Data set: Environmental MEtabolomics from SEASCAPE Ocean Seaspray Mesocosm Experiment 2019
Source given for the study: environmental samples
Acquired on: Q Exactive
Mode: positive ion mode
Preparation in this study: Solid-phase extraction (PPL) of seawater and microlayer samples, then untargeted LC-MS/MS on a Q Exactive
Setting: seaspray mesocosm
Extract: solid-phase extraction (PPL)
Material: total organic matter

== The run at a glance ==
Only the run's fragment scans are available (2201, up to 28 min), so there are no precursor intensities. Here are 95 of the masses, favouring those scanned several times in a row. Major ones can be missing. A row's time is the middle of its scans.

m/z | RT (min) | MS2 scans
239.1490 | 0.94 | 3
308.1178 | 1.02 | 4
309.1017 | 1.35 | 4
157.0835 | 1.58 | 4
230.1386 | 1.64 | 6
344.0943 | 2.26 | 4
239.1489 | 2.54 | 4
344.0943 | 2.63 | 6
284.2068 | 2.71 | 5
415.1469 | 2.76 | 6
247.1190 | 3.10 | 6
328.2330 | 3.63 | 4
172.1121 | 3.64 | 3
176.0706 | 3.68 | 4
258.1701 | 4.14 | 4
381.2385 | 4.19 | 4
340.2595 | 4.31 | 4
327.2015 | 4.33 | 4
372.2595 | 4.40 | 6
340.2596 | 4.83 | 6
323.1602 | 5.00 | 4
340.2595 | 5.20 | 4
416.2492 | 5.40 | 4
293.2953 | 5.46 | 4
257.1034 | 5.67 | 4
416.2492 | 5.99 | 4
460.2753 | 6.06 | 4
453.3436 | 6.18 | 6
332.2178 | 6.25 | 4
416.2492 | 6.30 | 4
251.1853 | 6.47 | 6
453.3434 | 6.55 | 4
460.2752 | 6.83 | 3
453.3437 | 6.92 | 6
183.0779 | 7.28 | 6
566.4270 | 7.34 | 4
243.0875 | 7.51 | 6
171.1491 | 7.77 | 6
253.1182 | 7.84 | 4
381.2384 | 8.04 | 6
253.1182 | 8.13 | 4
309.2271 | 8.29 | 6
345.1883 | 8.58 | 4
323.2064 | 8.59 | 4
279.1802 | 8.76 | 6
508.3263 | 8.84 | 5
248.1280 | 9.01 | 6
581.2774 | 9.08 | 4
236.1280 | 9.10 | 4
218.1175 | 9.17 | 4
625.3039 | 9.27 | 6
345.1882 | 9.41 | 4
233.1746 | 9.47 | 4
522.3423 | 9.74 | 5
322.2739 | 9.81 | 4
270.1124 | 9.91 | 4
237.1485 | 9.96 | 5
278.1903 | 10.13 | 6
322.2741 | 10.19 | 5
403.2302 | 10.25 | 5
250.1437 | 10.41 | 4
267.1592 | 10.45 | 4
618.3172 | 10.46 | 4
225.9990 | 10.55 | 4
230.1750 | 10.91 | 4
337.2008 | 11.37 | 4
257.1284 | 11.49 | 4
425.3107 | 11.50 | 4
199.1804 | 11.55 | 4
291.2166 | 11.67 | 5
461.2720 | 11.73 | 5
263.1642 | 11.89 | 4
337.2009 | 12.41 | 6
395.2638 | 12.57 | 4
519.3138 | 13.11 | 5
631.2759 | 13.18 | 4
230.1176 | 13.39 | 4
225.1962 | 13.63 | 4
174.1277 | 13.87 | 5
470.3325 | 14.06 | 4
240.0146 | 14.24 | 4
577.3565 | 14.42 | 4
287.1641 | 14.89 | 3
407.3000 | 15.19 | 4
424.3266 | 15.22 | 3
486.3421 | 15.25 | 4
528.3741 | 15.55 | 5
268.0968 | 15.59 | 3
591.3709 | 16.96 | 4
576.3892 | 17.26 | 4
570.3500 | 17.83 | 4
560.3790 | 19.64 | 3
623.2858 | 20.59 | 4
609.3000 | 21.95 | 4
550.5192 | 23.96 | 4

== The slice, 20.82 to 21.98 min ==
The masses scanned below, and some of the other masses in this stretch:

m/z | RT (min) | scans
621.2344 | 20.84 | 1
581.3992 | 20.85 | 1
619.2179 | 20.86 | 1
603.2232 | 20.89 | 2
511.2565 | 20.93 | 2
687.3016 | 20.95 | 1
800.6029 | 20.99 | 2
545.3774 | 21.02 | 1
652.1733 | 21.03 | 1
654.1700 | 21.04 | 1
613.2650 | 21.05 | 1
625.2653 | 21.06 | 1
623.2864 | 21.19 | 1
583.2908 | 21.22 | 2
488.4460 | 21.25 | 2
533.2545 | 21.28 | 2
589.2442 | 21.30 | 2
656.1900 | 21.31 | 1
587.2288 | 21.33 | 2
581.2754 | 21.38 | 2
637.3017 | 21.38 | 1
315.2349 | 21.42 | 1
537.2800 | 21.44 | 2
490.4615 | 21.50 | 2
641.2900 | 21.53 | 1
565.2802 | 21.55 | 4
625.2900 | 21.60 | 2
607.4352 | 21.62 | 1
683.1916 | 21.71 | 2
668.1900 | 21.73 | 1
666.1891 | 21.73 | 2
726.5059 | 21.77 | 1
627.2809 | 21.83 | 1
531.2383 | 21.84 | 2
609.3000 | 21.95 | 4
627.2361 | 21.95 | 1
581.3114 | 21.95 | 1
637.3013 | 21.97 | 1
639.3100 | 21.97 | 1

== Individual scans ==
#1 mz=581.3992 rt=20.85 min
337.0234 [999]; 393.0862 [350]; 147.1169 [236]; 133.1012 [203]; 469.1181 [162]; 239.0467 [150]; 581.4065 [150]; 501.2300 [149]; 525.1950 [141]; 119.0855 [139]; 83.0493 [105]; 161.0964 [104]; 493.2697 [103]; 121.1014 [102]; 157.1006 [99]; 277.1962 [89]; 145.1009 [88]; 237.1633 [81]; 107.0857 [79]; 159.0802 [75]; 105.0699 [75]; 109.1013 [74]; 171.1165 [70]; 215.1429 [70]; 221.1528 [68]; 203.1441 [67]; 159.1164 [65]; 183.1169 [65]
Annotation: Ion formula probably C40H53O3+. The call may need more than this one scan. Some main peaks are unassigned, so the spectrum may be mixed.

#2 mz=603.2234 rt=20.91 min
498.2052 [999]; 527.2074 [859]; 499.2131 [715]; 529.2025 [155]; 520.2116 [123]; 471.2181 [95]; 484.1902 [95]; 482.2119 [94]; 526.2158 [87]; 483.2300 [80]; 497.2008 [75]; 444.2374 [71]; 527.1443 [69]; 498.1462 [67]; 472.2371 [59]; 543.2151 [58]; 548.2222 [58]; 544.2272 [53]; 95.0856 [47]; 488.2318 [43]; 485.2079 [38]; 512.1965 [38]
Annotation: Ion formula probably C35H31N4O6+.
Peak assignments: 95.0856 C7H11+ | 471.2181 C31H27N4O+ | 472.2371 C32H30N3O+ | 482.2119 C34H28NO2+ | 484.1902 C33H26NO3+ | 488.2318 C32H30N3O2+ | 499.2131 C32H27N4O2+ | 520.2116 C33H30NO5+ (loss of C2HN3O) | 527.2074 C33H27N4O3+ (loss of C2H4O3)
Ranked candidates for C35H30N4O6 [M+H]+: C=CC1=C(C)c2cc3[nH]c(cc4nc(c5c6[nH]c(cc1n2)c(C)c6C(=O)C5(O)C(=O)OC)C(C=CC(=O)O)=C4C)c(C)c3C=C, p=0.42 | C=CC1=C(C)C2=NC1=CC1=C(C)C3=C(O)C(C(=O)OC)C(=C4N=C(C=c5[nH]c(c(C=C)c5C)=C2)C(C)=C4C=CC2(O)OO2)C3=N1, p=0.04 | something else, p=0.54

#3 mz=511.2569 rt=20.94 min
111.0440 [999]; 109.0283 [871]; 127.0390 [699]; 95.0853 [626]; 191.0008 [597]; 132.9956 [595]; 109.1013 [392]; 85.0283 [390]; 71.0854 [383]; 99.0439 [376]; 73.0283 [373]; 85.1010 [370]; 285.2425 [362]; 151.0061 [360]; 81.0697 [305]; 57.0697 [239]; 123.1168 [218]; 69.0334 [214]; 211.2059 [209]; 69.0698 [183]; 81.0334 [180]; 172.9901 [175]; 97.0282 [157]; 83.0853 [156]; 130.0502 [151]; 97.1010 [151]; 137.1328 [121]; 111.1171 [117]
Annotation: A weak lead: SQMG 14:0, C23H44O11S, [M+H-H2O]+.
Peak assignments: 57.0697 C4H9+ | 69.0334 C4H5O+ | 69.0698 C5H9+ | 71.0854 C5H11+ | 73.0283 C3H5O2+ | 81.0334 C5H5O+ | 81.0697 C6H9+ | 83.0853 C6H11+ | 85.0283 C4H5O2+ | 85.1010 C6H13+ | 95.0853 C7H11+ | 97.0282 C5H5O2+ | 97.1010 C7H13+ | 99.0439 C5H7O2+ | 109.0283 C6H5O2+ | 109.1013 C8H13+ | 111.0440 C6H7O2+ | 111.1171 C8H15+ | 123.1168 C9H15+ | 127.0390 C6H7O3+ | 132.9956 C4H5O3S+ | 137.1328 C10H17+ | 151.0061 C4H7O4S+ | 172.9901 C6H5O4S+ | 191.0008 C6H7O5S+ | 211.2059 C14H27O+ | 285.2425 C17H33O3+

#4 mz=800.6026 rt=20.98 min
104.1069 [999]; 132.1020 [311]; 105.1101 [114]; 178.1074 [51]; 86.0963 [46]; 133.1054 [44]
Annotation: Ion formula probably C48H82NO8+.
Peak assignments: 86.0963 C5H12N+ | 104.1069 C5H14NO+ | 132.1020 C6H14NO2+ | 178.1074 C7H16NO4+

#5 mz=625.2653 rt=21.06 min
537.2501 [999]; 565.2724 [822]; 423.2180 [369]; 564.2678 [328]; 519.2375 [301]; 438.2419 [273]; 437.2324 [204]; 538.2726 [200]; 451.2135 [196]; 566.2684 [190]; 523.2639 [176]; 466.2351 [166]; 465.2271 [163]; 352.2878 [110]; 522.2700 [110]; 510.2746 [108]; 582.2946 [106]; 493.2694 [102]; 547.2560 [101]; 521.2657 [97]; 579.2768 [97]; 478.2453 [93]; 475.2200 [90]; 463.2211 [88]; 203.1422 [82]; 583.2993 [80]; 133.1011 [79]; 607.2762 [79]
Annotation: Composition C35H37N4O7+; not identified further. Likely class: Tetrapyrroles and derivatives.
Peak assignments: 133.1011 C10H13+ | 203.1422 C14H19O+ | 423.2180 C27H27N4O+ | 438.2419 C30H32NO2+ | 451.2135 C28H27N4O2+ | 475.2200 C23H31N4O7+ | 510.2746 C32H36N3O3+ | 537.2501 C32H33N4O4+ (loss of C3H4O3)

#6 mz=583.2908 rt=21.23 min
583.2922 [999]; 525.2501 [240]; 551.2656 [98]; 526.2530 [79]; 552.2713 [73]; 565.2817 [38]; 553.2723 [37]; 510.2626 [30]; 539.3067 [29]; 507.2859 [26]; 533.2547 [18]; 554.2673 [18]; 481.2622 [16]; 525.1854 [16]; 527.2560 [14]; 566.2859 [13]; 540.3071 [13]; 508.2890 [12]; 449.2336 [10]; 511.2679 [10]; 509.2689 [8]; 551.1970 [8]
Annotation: Ion formula probably C34H39N4O5+.
Peak assignments: 449.2336 C29H29N4O+ | 525.2501 C31H33N4O4+ (loss of C3H6O) | 533.2547 C33H33N4O3+ | 551.2656 C33H35N4O4+ (loss of CH4O) | 552.2713 C33H36N4O4+• | 565.2817 C34H37N4O4+ (loss of H2O) | 583.2922 C34H39N4O5+ (precursor)

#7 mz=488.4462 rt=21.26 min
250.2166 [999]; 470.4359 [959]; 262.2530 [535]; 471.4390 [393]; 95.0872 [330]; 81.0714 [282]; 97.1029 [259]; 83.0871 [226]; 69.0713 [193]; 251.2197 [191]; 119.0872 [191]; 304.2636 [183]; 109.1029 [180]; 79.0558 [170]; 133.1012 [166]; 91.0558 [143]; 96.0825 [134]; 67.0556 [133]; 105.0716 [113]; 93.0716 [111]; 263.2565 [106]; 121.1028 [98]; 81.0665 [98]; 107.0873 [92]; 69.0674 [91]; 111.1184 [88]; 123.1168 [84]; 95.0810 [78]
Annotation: Losses from the precursor: H2O to 470.4359. Candidate ion formulas, none certain: C32H58NO2+ 0.85. The first would be C32H57NO2 as [M+H]+. Assuming C32H58NO2+: fragment formulas: 470.4359 C32H56NO+, 304.2636 C20H34NO+, 262.2530 C18H32N+, 250.2166 C16H28NO+, 133.1012 C10H13+, 123.1168 C9H15+. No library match.

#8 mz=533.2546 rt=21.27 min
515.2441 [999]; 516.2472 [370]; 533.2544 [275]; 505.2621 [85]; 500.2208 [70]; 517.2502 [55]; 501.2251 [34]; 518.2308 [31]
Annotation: Ion formula probably C33H33N4O3+.
Peak assignments: 515.2441 C33H31N4O2+ (loss of H2O) | 533.2544 C33H33N4O3+ (precursor)

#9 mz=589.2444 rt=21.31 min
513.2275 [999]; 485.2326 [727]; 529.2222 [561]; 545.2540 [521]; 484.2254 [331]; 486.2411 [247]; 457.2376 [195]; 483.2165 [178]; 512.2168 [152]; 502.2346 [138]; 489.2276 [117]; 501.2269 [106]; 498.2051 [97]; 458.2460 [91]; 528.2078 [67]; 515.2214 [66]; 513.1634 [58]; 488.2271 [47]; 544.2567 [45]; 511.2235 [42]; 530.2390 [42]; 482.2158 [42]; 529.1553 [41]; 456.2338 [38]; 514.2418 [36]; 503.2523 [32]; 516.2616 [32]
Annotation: Losses from the precursor: CO2 to 545.2540, C2H4O2 to 529.2222. Candidate ion formulas, none certain: C35H33N4O5+ 0.10. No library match.

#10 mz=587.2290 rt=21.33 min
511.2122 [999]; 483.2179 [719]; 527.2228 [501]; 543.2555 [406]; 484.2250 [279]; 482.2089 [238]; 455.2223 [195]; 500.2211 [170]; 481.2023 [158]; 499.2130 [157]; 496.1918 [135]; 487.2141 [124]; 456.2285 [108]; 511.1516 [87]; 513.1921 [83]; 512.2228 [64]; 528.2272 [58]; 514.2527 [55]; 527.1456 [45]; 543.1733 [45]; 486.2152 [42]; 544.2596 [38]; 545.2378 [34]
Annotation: Ion formula probably C35H31N4O5+.
Peak assignments: 481.2023 C32H25N4O+ | 484.2250 C32H28N4O+• | 496.1918 C34H26NO3+ (loss of CH5N3O2) | 499.2130 C32H27N4O2+ (loss of C3H4O3) | 500.2211 C34H30NO3+ (loss of CHN3O2) | 511.2122 C33H27N4O2+ (loss of C2H4O3) | 513.1921 C32H25N4O3+ (loss of C3H6O2)

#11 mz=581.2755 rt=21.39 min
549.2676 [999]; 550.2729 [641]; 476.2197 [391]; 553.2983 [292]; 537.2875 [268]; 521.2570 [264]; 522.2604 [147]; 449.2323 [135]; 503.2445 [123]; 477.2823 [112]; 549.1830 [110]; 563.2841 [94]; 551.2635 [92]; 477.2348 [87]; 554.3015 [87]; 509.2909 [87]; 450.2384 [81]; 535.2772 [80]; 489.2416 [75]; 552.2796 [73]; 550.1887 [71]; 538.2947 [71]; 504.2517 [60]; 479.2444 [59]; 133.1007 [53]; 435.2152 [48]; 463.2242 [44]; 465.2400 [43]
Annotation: Ion formula probably C34H37N4O5+. This scan alone may not settle the call.

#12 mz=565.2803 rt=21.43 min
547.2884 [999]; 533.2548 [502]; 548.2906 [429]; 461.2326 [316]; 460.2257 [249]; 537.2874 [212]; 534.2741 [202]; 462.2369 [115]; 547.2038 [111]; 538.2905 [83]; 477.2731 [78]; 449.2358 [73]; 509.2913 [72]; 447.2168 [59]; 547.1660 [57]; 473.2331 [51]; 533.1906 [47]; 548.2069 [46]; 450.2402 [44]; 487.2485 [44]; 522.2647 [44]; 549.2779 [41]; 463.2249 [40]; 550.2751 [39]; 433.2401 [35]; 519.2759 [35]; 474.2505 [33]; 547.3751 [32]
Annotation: Ion formula probably C34H37N4O4+.

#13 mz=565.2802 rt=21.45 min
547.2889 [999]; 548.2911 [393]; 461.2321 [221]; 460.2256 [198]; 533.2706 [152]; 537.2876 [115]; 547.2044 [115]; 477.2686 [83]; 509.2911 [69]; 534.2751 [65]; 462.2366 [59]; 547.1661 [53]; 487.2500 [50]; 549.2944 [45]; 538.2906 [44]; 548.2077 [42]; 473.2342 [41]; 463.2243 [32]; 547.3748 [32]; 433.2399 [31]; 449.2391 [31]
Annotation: Ion formula probably C34H37N4O4+. Some main peaks are unassigned, so the spectrum may be mixed.

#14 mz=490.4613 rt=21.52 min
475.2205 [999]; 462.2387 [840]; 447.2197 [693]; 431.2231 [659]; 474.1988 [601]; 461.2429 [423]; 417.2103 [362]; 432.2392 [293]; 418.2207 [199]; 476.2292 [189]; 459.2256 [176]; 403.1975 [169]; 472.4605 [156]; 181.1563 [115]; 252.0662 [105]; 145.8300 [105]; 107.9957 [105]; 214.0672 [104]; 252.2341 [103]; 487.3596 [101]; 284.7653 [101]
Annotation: Composition C32H60NO2+; not identified further. This scan alone may not settle the call.

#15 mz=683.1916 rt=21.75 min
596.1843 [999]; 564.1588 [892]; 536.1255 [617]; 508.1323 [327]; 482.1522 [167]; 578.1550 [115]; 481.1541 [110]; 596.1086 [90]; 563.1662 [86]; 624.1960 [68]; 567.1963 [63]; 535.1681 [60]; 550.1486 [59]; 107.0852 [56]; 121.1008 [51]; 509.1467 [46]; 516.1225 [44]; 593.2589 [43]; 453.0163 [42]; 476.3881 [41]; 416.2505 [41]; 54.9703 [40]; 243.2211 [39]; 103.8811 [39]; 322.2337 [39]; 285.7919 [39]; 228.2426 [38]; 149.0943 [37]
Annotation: By mass alone: 121.1008 C9H13+, 107.0852 C8H11+. Formula: undetermined. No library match.

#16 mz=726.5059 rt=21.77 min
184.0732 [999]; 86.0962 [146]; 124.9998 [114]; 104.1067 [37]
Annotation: Level 3: PC 32:4 | C40H72NO8P | [M+H]+.
Peak assignments: 86.0962 C5H12N+ | 124.9998 C2H6O4P+ | 184.0732 C5H15NO4P+

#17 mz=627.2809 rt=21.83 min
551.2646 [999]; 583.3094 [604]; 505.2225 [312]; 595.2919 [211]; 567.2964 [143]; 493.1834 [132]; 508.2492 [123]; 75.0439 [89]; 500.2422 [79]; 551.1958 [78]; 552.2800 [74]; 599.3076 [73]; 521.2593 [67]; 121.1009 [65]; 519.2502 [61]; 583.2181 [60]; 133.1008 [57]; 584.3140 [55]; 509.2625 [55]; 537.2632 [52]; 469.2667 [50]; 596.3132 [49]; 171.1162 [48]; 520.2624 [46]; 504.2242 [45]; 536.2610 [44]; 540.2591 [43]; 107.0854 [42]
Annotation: Ion formula probably C35H39N4O7+.
Peak assignments: 75.0439 C3H7O2+ | 107.0854 C8H11+ | 121.1009 C9H13+ | 133.1008 C10H13+ | 171.1162 C13H15+ | 493.1834 C26H27N3O7+• | 500.2422 C31H34NO5+ | 508.2492 C33H34NO4+ | 519.2502 C30H35N2O6+ | 551.2646 C33H35N4O4+ (loss of C2H4O3) | 583.2181 C32H31N4O7+ (loss of C3H8)

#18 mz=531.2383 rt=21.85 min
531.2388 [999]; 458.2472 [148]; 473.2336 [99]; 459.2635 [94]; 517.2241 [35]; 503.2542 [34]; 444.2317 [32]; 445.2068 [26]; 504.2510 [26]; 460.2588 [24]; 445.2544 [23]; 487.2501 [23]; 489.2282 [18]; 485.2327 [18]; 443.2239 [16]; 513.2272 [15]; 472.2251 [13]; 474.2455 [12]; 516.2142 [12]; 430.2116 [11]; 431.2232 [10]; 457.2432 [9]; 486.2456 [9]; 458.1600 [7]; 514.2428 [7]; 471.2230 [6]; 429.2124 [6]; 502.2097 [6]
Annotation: Losses from the precursor: H2O to 513.2272, C2H2O to 489.2282, CH2O2 to 485.2327. Formula: undetermined. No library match.

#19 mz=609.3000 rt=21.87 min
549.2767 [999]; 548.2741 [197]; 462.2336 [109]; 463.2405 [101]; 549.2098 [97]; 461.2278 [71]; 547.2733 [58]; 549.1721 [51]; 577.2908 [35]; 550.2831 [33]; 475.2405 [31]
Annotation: Formula: undetermined. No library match.

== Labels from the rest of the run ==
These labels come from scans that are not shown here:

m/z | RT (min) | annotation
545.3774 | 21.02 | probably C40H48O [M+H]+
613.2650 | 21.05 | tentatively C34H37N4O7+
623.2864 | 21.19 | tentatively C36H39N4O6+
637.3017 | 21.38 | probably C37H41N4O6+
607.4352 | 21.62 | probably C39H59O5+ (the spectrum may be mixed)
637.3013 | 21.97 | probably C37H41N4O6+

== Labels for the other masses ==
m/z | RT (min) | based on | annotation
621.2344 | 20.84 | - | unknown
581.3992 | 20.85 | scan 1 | tentatively C40H53O3+ (the spectrum may be mixed)
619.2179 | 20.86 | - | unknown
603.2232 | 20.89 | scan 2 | tentatively C35H31N4O6+
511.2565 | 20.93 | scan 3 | tentatively SQMG 14:0, C23H44O11S [M+H-H2O]+
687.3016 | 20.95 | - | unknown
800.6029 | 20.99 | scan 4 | tentatively C48H82NO8+
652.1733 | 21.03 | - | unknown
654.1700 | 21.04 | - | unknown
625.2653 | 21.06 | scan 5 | C35H37N4O7+
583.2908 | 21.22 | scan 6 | tentatively C34H39N4O5+
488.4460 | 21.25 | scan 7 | unknown
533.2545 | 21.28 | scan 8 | tentatively C33H33N4O3+
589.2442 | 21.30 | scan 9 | unknown
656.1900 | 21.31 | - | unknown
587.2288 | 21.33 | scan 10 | tentatively C35H31N4O5+
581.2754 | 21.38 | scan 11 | tentatively C34H37N4O5+
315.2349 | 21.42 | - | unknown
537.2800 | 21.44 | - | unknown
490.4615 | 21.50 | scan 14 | probably C32H60NO2+
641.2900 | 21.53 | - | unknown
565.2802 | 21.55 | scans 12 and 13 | tentatively C34H37N4O4+
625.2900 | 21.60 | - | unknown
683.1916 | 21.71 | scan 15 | unknown
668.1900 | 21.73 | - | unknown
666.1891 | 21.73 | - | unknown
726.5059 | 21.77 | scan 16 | PC 32:4, C40H72NO8P [M+H]+
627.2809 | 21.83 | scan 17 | tentatively C35H39N4O7+
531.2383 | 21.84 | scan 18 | unknown
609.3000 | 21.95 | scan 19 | unknown
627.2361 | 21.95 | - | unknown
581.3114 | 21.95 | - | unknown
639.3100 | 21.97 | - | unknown